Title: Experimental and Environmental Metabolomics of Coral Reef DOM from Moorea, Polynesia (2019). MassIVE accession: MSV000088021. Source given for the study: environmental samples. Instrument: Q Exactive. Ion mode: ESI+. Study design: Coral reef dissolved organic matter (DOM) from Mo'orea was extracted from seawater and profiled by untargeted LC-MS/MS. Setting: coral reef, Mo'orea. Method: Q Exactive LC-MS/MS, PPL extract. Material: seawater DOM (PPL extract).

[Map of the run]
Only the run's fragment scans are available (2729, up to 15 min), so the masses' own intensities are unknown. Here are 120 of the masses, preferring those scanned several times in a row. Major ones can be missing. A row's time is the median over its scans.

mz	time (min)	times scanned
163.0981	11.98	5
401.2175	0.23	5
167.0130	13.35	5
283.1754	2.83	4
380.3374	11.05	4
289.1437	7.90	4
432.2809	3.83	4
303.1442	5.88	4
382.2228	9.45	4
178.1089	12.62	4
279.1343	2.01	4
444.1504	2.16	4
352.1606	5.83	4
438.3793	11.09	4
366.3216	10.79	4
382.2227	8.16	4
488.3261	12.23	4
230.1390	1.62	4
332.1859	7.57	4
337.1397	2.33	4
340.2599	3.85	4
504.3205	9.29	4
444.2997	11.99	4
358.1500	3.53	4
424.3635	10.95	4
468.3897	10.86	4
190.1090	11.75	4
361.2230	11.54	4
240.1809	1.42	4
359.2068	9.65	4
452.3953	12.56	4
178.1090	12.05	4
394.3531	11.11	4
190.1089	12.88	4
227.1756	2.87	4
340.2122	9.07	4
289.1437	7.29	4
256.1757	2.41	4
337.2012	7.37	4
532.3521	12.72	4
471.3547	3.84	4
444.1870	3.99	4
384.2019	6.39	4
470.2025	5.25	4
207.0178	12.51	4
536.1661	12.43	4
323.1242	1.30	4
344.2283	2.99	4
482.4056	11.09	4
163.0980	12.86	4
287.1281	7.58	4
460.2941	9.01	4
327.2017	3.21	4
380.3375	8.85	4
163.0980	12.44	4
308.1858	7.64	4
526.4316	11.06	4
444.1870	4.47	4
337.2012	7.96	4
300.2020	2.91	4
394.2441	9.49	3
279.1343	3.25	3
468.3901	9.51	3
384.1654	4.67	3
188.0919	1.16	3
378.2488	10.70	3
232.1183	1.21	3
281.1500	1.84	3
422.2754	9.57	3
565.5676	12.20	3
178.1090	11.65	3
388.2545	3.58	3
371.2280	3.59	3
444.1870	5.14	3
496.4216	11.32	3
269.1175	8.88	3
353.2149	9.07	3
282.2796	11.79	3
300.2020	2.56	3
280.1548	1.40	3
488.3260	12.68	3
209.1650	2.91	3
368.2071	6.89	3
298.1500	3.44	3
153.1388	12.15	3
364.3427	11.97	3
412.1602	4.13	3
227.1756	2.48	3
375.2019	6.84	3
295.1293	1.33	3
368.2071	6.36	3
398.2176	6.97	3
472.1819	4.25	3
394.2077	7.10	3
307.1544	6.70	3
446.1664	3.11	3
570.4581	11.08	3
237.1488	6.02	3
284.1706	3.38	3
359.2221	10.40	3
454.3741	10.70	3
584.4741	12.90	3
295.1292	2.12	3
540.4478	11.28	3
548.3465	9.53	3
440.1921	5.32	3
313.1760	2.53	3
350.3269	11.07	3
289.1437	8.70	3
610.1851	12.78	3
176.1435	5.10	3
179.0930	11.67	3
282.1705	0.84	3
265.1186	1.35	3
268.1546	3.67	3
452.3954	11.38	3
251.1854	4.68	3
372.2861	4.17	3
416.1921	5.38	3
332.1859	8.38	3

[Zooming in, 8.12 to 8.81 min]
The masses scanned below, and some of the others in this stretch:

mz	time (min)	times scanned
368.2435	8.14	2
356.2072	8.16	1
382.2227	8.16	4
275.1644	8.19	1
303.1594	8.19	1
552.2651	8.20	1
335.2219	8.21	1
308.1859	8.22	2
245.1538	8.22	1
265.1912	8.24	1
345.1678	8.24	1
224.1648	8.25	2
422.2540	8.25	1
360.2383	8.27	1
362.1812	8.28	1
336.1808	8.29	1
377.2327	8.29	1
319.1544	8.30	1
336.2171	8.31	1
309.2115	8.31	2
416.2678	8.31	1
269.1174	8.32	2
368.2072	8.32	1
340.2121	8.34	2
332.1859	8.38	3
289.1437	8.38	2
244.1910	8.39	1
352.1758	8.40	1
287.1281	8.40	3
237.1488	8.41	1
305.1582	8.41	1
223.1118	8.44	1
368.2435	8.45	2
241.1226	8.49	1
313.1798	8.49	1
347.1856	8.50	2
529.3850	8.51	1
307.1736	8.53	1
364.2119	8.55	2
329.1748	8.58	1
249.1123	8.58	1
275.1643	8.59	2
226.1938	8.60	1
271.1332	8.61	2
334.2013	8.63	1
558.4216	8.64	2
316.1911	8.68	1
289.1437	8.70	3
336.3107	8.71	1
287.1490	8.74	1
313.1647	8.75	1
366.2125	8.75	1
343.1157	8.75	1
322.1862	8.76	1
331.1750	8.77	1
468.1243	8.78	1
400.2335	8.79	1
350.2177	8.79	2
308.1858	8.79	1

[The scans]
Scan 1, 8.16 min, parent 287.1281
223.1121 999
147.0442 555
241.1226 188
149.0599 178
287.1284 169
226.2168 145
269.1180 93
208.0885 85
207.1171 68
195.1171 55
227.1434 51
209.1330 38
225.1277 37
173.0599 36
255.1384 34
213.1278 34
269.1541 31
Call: The ion is C17H19O4+.
Peak assignments: 287.1284 C17H19O4+ (precursor); 269.1180 C17H17O3+ loss of H2O; 241.1226 C16H17O2+ loss of CH2O2; 223.1121 C16H15O+ loss of CH2O2 + H2O; 207.1171 C16H15+ loss of CH4O4; 195.1171 C15H15+ loss of C2H4O4; 149.0599 C9H9O2+; 147.0442 C9H7O2+

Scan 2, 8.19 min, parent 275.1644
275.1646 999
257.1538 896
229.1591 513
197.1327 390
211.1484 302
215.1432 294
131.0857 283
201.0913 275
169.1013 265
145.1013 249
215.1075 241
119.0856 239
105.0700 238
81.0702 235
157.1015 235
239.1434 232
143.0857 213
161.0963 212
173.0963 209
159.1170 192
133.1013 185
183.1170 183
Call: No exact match. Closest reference: parthenolide, C=C1C(=O)OC2C1CCC(C)=CCCC1(C)OC21 ([M+H]+ 249.1485), shifted by +26.0157 (+C2H2). Likely C17H22O3, observed as [M+H]+. Reads as C2H2 more (two carbons and a double bond). The link is tentative.
Peak assignments: 275.1646 C17H23O3+ (precursor); 257.1538 C17H21O2+ loss of H2O; 239.1434 C17H19O+ loss of 2 H2O; 229.1591 C16H21O+ loss of CH2O2; 215.1432 C15H19O+ loss of C2H4O2; 215.1075 C14H15O2+ loss of C3H8O; 211.1484 C16H19+ loss of CH2O2 + H2O; 201.0913 C13H13O2+ loss of C4H10O; 197.1327 C15H17+ loss of C2H6O3; 183.1170 C14H15+ loss of C3H8O3; 173.0963 C12H13O+; 169.1013 C13H13+; 161.0963 C11H13O+; 159.1170 C12H15+; 157.1015 C12H13+; 145.1013 C11H13+; 143.0857 C11H11+; 133.1013 C10H13+; 131.0857 C10H11+; 119.0856 C9H11+; 105.0700 C8H9+; 81.0702 C6H9+

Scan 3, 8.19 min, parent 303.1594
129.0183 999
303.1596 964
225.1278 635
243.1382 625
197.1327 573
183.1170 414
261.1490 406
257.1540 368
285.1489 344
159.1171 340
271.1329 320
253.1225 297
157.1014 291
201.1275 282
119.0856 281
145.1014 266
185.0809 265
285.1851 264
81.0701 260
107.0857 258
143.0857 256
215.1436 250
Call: The ion is C18H23O4+. This scan alone may not settle the call.
Peak assignments: 303.1596 C18H23O4+ (precursor); 285.1489 C18H21O3+ loss of H2O; 271.1329 C17H19O3+ loss of CH4O; 261.1490 C16H21O3+ loss of C2H2O; 257.1540 C17H21O2+ loss of CH2O2; 253.1225 C17H17O2+; 243.1382 C16H19O2+ loss of C2H4O2; 225.1278 C16H17O+ loss of C2H6O3; 215.1436 C15H19O+ loss of C3H4O3; 201.1275 C14H17O+; 197.1327 C15H17+; 185.0809 C9H13O4+; 183.1170 C14H15+; 159.1171 C12H15+; 157.1014 C12H13+; 145.1014 C11H13+; 143.0857 C11H11+; 129.0183 C5H5O4+; 119.0856 C9H11+; 107.0857 C8H11+; 81.0701 C6H9+

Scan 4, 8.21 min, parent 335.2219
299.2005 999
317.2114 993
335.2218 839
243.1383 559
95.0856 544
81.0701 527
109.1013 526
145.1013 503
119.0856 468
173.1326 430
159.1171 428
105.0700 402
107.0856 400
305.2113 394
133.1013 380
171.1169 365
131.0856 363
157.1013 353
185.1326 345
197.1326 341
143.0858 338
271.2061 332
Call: Level 3: related to the [M+H]+ ion of Verrucarol, CC1=CC2OC3CC(O)C(C)(C2(CO)CC1)C31CO1, with +C5H8 (+68.0626 Da). Likely C20H30O4, observed as [M+H]+. The link is tentative.
Peak assignments: 335.2218 C20H31O4+ (precursor); 317.2114 C20H29O3+ loss of H2O; 299.2005 C20H27O2+ loss of 2 H2O; 271.2061 C19H27O+ loss of CH2O2 + H2O; 185.1326 C14H17+; 173.1326 C13H17+; 171.1169 C13H15+; 159.1171 C12H15+; 157.1013 C12H13+; 145.1013 C11H13+; 143.0858 C11H11+; 133.1013 C10H13+; 131.0856 C10H11+; 119.0856 C9H11+; 109.1013 C8H13+; 107.0856 C8H11+; 105.0700 C8H9+; 95.0856 C7H11+; 81.0701 C6H9+

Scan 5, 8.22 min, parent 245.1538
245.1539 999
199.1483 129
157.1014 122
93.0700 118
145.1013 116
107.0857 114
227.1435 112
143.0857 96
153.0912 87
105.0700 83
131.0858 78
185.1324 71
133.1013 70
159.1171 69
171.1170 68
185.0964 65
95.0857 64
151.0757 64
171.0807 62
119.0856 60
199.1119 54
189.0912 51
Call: The ion is C16H21O2+.
Peak assignments: 245.1539 C16H21O2+ (precursor); 227.1435 C16H19O+ loss of H2O; 199.1483 C15H19+ loss of CH2O2; 199.1119 C14H15O+ loss of C2H6O; 189.0912 C12H13O2+ loss of C4H8; 185.1324 C14H17+ loss of C2H4O2; 185.0964 C13H13O+ loss of C3H8O; 171.1170 C13H15+ loss of C3H6O2; 171.0807 C12H11O+ loss of C4H10O; 159.1171 C12H15+ loss of C4H6O2; 157.1014 C12H13+ loss of C4H8O2; 153.0912 C9H13O2+ loss of C7H8; 151.0757 C9H11O2+ loss of C7H10; 145.1013 C11H13+; 143.0857 C11H11+; 133.1013 C10H13+; 131.0858 C10H11+; 119.0856 C9H11+; 107.0857 C8H11+; 105.0700 C8H9+; 95.0857 C7H11+; 93.0700 C7H9+

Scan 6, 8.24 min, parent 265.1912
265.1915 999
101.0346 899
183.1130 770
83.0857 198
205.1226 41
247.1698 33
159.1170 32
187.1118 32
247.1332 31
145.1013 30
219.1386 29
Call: The ion is C15H25N2O2+.
Peak assignments: 265.1915 C15H25N2O2+ (precursor); 205.1226 C13H17O2+ loss of C2H8N2; 183.1130 C9H15N2O2+ loss of C6H10; 101.0346 C3H5N2O2+; 83.0857 C6H11+

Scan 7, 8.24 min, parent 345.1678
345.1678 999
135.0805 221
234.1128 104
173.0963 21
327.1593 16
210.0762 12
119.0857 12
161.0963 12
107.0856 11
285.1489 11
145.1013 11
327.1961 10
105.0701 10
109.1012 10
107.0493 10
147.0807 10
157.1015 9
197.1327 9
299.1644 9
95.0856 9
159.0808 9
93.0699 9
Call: Small ions: 135.0805 C9H11O+, 119.0857 C9H11+. Formula: undetermined. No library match.

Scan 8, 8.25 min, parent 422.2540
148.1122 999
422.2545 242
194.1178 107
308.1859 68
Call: Ion formula probably C23H36NO6+.
Peak assignments: 422.2545 C23H36NO6+ (precursor); 308.1859 C17H26NO4+; 194.1178 C11H16NO2+; 148.1122 C10H14N+

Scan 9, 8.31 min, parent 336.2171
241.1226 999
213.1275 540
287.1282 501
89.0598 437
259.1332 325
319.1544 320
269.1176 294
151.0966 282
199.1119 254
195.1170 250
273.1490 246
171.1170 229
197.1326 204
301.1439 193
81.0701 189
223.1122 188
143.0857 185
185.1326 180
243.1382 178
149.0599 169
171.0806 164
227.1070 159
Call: Ion formula probably C19H30NO4+. This ion alone may not settle the call.
Peak assignments: 273.1490 C17H21O3+; 259.1332 C16H19O3+; 243.1382 C16H19O2+; 241.1226 C16H17O2+; 223.1122 C16H15O+; 185.1326 C14H17+; 171.1170 C13H15+; 171.0806 C12H11O+; 151.0966 C6H15O4+; 149.0599 C9H9O2+; 143.0857 C11H11+; 81.0701 C6H9+

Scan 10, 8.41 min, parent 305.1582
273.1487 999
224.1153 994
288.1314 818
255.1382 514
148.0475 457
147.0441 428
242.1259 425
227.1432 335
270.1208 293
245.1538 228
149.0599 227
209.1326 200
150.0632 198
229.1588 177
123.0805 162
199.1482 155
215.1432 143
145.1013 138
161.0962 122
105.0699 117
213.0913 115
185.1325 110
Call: The ion is C17H22NO4+. What was isolated is the M+1 isotope of that ion.

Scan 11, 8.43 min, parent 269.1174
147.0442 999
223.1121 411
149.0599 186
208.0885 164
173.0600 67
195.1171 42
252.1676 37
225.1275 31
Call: The ion is C17H17O3+.
Peak assignments: 223.1121 C16H15O+ loss of CH2O2; 208.0885 C15H12O+•; 195.1171 C15H15+ loss of C2H2O3; 173.0600 C11H9O2+ loss of C6H8O; 149.0599 C9H9O2+; 147.0442 C9H7O2+

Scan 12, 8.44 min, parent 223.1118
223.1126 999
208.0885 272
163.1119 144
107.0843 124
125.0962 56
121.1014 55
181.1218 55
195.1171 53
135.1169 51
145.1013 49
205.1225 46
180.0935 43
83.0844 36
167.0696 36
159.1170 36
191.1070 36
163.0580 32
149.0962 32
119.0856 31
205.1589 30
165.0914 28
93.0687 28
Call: The ion is C16H15O+.

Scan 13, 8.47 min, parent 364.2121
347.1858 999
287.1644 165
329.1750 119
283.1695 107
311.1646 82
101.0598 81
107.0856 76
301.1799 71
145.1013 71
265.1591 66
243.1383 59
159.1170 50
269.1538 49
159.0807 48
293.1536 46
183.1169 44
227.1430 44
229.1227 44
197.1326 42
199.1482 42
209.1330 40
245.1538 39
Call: Likely formula C20H26O5 ([M+NH4]+, ion C20H30NO5+).
Peak assignments: 347.1858 C20H27O5+ loss of NH3; 329.1750 C20H25O4+ loss of H2O + NH3; 311.1646 C20H23O3+ loss of 2 H2O + NH3; 301.1799 C19H25O3+ loss of CH5NO2; 293.1536 C20H21O2+; 287.1644 C18H23O3+ loss of C2H7NO2; 283.1695 C19H23O2+; 269.1538 C18H21O2+; 265.1591 C19H21O+; 243.1383 C16H19O2+; 229.1227 C15H17O2+; 227.1430 C16H19O+; 199.1482 C15H19+; 197.1326 C15H17+; 183.1169 C14H15+; 159.1170 C12H15+; 159.0807 C11H11O+; 145.1013 C11H13+; 107.0856 C8H11+; 101.0598 C5H9O2+

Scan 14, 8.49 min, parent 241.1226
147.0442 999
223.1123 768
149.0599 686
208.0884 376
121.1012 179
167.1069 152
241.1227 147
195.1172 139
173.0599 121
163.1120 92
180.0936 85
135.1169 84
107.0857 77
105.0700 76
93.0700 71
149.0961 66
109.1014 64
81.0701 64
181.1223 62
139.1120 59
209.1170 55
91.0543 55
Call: The ion is C16H17O2+.
Peak assignments: 241.1227 C16H17O2+ (precursor); 223.1123 C16H15O+ loss of H2O; 208.0884 C15H12O+•; 195.1172 C15H15+ loss of CH2O2; 173.0599 C11H9O2+ loss of C5H8; 149.0961 C10H13O+ loss of C6H4O; 149.0599 C9H9O2+ loss of C7H8; 147.0442 C9H7O2+ loss of C7H10; 121.1012 C9H13+; 109.1014 C8H13+; 107.0857 C8H11+; 105.0700 C8H9+; 93.0700 C7H9+; 91.0543 C7H7+; 81.0701 C6H9+

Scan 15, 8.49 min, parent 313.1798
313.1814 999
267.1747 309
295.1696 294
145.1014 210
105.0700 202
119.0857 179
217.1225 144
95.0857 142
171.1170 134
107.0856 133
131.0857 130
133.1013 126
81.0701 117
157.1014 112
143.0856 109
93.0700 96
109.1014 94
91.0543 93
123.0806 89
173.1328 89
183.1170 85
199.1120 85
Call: The ion is C20H25O3+.
Peak assignments: 313.1814 C20H25O3+ (precursor); 295.1696 C20H23O2+ loss of H2O; 267.1747 C19H23O+ loss of CH2O2; 217.1225 C14H17O2+ loss of C6H8O; 199.1120 C14H15O+; 183.1170 C14H15+; 173.1328 C13H17+; 171.1170 C13H15+; 157.1014 C12H13+; 145.1014 C11H13+; 143.0856 C11H11+; 133.1013 C10H13+; 131.0857 C10H11+; 123.0806 C8H11O+; 119.0857 C9H11+; 109.1014 C8H13+; 107.0856 C8H11+; 105.0700 C8H9+; 95.0857 C7H11+; 93.0700 C7H9+; 91.0543 C7H7+; 81.0701 C6H9+

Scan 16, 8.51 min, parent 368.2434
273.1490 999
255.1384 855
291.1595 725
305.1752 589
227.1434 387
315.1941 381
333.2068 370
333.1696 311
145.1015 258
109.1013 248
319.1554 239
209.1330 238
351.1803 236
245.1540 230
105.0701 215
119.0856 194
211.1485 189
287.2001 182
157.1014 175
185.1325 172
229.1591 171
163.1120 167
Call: Likely formula C20H30O5 ([M+NH4]+, ion C20H34NO5+).
Peak assignments: 333.2068 C20H29O4+ loss of H2O + NH3; 305.1752 C18H25O4+; 291.1595 C17H23O4+; 287.2001 C19H27O2+; 273.1490 C17H21O3+; 255.1384 C17H19O2+; 185.1325 C14H17+; 163.1120 C11H15O+; 157.1014 C12H13+; 145.1015 C11H13+; 119.0856 C9H11+; 109.1013 C8H13+; 105.0701 C8H9+

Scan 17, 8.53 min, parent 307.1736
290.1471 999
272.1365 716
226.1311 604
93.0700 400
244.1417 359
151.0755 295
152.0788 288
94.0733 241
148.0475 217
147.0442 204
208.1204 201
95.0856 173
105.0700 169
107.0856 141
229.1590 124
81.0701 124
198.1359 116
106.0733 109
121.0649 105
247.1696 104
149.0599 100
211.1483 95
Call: Precursor loses NH3 to 290.1471, H2O + NH3 to 272.1365. Small ions: 121.0649 C8H9O+, 107.0856 C8H11+, 105.0700 C8H9+, 95.0856 C7H11+, 93.0700 C7H9+, 81.0701 C6H9+. Candidate ion formulas, none certain: C13H24N4NaO3+ 0.27. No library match.

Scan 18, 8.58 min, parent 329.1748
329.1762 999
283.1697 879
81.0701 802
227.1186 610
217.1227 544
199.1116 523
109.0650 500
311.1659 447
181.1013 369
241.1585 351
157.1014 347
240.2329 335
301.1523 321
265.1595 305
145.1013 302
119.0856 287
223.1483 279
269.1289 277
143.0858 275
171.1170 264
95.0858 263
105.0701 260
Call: Comes out with scan 13, and the two masses fit one molecule, C20H26O5, as [M+NH4]+ there and [M+H-H2O]+ here. That would make the ion C20H25O4+.
Peak assignments: 329.1762 C20H25O4+ (precursor); 283.1697 C19H23O2+ loss of CH2O2; 265.1595 C19H21O+ loss of CH2O2 + H2O; 241.1585 C17H21O+ loss of C3H4O3; 223.1483 C17H19+; 217.1227 C14H17O2+; 199.1116 C14H15O+; 181.1013 C14H13+; 171.1170 C13H15+; 157.1014 C12H13+; 145.1013 C11H13+; 143.0858 C11H11+; 119.0856 C9H11+; 109.0650 C7H9O+; 105.0701 C8H9+; 95.0858 C7H11+; 81.0701 C6H9+

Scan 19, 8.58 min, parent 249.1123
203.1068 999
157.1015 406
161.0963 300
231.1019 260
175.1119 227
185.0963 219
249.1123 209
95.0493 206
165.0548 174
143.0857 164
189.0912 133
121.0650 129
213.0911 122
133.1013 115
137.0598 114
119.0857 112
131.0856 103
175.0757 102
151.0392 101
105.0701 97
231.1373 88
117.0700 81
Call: The ion is C14H17O4+.
Peak assignments: 249.1123 C14H17O4+ (precursor); 231.1019 C14H15O3+ loss of H2O; 213.0911 C14H13O2+ loss of 2 H2O; 203.1068 C13H15O2+ loss of CH2O2; 189.0912 C12H13O2+ loss of C2H4O2; 185.0963 C13H13O+ loss of CH2O2 + H2O; 175.1119 C12H15O+ loss of C2H2O3; 175.0757 C11H11O2+ loss of C3H6O2; 165.0548 C9H9O3+ loss of C5H8O; 161.0963 C11H13O+ loss of C3H4O3; 157.1015 C12H13+ loss of C2H4O4; 151.0392 C8H7O3+ loss of C6H10O; 143.0857 C11H11+; 137.0598 C8H9O2+; 133.1013 C10H13+; 131.0856 C10H11+; 121.0650 C8H9O+; 119.0857 C9H11+; 117.0700 C9H9+; 105.0701 C8H9+; 95.0493 C6H7O+

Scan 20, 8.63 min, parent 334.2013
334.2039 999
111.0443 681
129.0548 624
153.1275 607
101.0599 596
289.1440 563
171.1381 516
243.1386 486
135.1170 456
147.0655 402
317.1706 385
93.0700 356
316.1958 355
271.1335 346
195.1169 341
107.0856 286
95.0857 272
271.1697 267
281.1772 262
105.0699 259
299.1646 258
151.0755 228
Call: Precursor loses H2O + NH3 to 299.1646, C2H7N to 289.1440, C3H9NO2 to 243.1386. Candidate ion formulas, none certain: C19H28NO4+ 0.63. Under C19H28NO4+: peaks explained: 299.1646 C19H23O3+, 289.1440 C17H21O4+, 271.1697 C18H23O2+, 271.1335 C17H19O3+, 243.1386 C16H19O2+, 171.1381 C10H19O2+, 153.1275 C10H17O+, 151.0755 C9H11O2+, 147.0655 C6H11O4+, 135.1170 C10H15+, 129.0548 C6H9O3+, 111.0443 C6H7O2+, 107.0856 C8H11+, 105.0699 C8H9+, 101.0599 C5H9O2+, 95.0857 C7H11+, 93.0700 C7H9+. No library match.

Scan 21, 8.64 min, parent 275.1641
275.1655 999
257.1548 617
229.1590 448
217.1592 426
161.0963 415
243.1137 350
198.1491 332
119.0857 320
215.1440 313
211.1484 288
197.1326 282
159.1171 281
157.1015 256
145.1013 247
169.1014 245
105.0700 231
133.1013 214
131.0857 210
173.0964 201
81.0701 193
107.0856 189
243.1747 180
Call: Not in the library, but it fragments like Damsin (C=C1C(=O)OC2C1CCC(C)C1CCC(=O)C12C) offset by +26.0157 = +C2H2. That gives C17H22O3 ([M+H]+). Treat the relationship as a lead only.
Peak assignments: 275.1655 C17H23O3+ (precursor); 257.1548 C17H21O2+ loss of H2O; 229.1590 C16H21O+ loss of CH2O2; 215.1440 C15H19O+ loss of C2H4O2; 211.1484 C16H19+ loss of CH2O2 + H2O; 197.1326 C15H17+ loss of C2H6O3; 173.0964 C12H13O+; 169.1014 C13H13+; 161.0963 C11H13O+; 159.1171 C12H15+; 157.1015 C12H13+; 145.1013 C11H13+; 133.1013 C10H13+; 131.0857 C10H11+; 119.0857 C9H11+; 107.0856 C8H11+; 105.0700 C8H9+; 81.0701 C6H9+

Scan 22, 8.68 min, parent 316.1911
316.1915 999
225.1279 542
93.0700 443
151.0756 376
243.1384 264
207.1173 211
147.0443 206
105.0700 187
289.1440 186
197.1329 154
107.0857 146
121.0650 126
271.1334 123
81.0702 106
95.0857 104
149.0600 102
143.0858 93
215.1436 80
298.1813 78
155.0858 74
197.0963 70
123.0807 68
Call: Likely formula C19H25NO3 ([M+H]+, ion C19H26NO3+).
Peak assignments: 316.1915 C19H26NO3+ (precursor); 298.1813 C19H24NO2+ loss of H2O; 271.1334 C17H19O3+ loss of C2H7N; 243.1384 C16H19O2+ loss of C3H7NO; 225.1279 C16H17O+ loss of C3H9NO2; 215.1436 C15H19O+; 207.1173 C16H15+; 197.1329 C15H17+; 197.0963 C14H13O+; 155.0858 C12H11+; 151.0756 C9H11O2+; 149.0600 C9H9O2+; 147.0443 C9H7O2+; 143.0858 C11H11+; 123.0807 C8H11O+; 121.0650 C8H9O+; 107.0857 C8H11+; 105.0700 C8H9+; 95.0857 C7H11+; 93.0700 C7H9+; 81.0702 C6H9+

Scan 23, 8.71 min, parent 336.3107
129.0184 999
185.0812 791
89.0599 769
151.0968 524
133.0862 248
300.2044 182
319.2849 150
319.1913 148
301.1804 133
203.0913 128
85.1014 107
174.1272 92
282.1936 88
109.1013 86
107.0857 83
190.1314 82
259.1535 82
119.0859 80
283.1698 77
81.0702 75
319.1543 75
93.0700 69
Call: Ion formula probably C18H42NO4+. This scan alone may not settle the call.

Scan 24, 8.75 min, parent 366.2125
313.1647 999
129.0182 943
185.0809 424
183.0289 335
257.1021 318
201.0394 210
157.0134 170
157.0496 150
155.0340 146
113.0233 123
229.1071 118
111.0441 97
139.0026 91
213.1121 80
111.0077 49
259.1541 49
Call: Likely formula C16H28O8 ([M+NH4]+, ion C16H32NO8+). Class: Carboxylic acids and derivatives.
Peak assignments: 313.1647 C16H25O6+ loss of 2 H2O + NH3; 259.1541 C13H23O5+; 201.0394 C8H9O6+; 185.0809 C9H13O4+; 183.0289 C8H7O5+; 157.0496 C7H9O4+; 157.0134 C6H5O5+; 155.0340 C7H7O4+; 129.0182 C5H5O4+; 113.0233 C5H5O3+; 111.0441 C6H7O2+; 111.0077 C5H3O3+

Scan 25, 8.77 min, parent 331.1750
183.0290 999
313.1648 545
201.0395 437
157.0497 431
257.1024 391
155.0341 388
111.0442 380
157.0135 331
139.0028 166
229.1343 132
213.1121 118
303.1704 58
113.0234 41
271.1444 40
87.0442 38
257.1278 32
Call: Appears at about the same time as scan 24, and together they fit one molecule, C16H28O8, as [M+NH4]+ there and [M+H-H2O]+ here. So this ion is probably C16H27O7+.
Peak assignments: 313.1648 C16H25O6+ loss of H2O; 257.1024 C12H17O6+ loss of C4H10O; 213.1121 C11H17O4+; 201.0395 C8H9O6+; 157.0497 C7H9O4+; 157.0135 C6H5O5+; 155.0341 C7H7O4+; 113.0234 C5H5O3+; 111.0442 C6H7O2+

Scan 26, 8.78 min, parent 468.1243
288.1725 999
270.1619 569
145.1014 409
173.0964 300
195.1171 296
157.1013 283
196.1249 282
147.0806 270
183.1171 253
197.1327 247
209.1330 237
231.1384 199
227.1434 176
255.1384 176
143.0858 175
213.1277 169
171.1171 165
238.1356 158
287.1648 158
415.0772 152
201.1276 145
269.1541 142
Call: Small ions: 171.1171 C13H15+, 157.1013 C12H13+, 145.1014 C11H13+, 143.0858 C11H11+. Formula: undetermined. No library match.

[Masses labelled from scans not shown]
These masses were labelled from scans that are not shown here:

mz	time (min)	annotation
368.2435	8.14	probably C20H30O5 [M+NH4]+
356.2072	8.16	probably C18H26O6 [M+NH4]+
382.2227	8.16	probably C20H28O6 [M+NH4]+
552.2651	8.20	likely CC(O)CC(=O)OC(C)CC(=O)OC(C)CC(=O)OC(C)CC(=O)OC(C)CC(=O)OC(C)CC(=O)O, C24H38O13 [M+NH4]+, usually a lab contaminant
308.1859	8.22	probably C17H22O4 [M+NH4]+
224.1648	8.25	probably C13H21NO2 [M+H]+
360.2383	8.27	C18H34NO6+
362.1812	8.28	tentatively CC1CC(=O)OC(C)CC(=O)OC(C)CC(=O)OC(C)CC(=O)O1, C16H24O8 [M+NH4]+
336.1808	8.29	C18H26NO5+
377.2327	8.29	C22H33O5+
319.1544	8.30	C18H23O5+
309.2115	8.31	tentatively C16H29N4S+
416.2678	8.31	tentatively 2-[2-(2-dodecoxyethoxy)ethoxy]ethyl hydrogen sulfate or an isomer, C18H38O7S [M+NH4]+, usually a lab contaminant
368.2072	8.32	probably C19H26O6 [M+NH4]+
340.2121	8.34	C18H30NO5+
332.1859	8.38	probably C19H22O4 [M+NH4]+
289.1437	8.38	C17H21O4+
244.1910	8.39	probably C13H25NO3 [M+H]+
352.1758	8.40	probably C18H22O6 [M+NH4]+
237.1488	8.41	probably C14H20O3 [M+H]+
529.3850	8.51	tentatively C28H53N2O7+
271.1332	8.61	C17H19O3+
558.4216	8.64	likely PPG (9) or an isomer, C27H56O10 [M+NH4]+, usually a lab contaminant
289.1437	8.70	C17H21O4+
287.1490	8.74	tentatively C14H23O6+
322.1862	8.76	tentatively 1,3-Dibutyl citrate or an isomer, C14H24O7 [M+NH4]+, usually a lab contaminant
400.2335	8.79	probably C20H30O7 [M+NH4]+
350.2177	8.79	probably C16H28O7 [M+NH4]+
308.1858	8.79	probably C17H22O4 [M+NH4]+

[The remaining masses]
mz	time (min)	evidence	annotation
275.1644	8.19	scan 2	probably C17H22O3 [M+H]+
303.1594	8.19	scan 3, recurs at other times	probably C18H23O4+ (perhaps background, or a peak's tail)
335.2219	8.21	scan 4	probably C20H30O4 [M+H]+
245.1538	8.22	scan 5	C16H21O2+
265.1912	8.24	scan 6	C15H25N2O2+
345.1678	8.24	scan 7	unlabelled
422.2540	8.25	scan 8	tentatively C23H36NO6+
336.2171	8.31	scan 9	tentatively C19H30NO4+
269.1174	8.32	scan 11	C17H17O3+
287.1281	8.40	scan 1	C17H19O4+
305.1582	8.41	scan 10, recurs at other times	perhaps an isotope peak of C17H22NO4+ (perhaps background, or a peak's tail)
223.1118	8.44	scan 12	probably C16H15O+
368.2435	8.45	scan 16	probably C20H30O5 [M+NH4]+
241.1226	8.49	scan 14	C16H17O2+
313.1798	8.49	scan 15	C20H25O3+
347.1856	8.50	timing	probably [M+H]+ of the molecule that gives 364.2119 (C20H26O5)
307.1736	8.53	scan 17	unlabelled
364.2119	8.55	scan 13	probably C20H26O5 [M+NH4]+
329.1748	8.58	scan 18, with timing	probably [M+H-H2O]+ of the molecule that gives 364.2119 (C20H26O5)
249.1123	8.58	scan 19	C14H17O4+
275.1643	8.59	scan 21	probably C17H22O3 [M+H]+
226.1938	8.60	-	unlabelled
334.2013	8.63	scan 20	unlabelled
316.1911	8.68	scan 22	probably C19H25NO3 [M+H]+
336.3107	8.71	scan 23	tentatively C18H42NO4+, in a PEG-type series, so probably a contaminant
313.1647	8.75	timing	probably [M+H-H2O]+ of the molecule that gives 331.1750 (C16H26O7)
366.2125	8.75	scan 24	probably C16H28O8 [M+NH4]+
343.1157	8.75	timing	probably [M+K]+ of the molecule that gives 322.1862 (tentatively 1,3-Dibutyl citrate or an isomer), usually a lab contaminant
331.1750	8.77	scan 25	probably C16H26O7 [M+H]+
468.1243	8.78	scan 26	unlabelled

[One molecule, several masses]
- At 8.55 min, 3 masses probably come from one molecule, C20H26O5: 364.2119 [M+NH4]+, 347.1856 [M+H]+ and 329.1748 [M+H-H2O]+.
- At 8.76 min, 2 masses probably come from one molecule, tentatively 1,3-Dibutyl citrate or an isomer (C14H24O7), usually a lab contaminant: 322.1862 [M+NH4]+ and 343.1157 [M+K]+.
- At 8.77 min, 2 masses probably come from one molecule, C16H26O7: 331.1750 [M+H]+ and 313.1647 [M+H-H2O]+.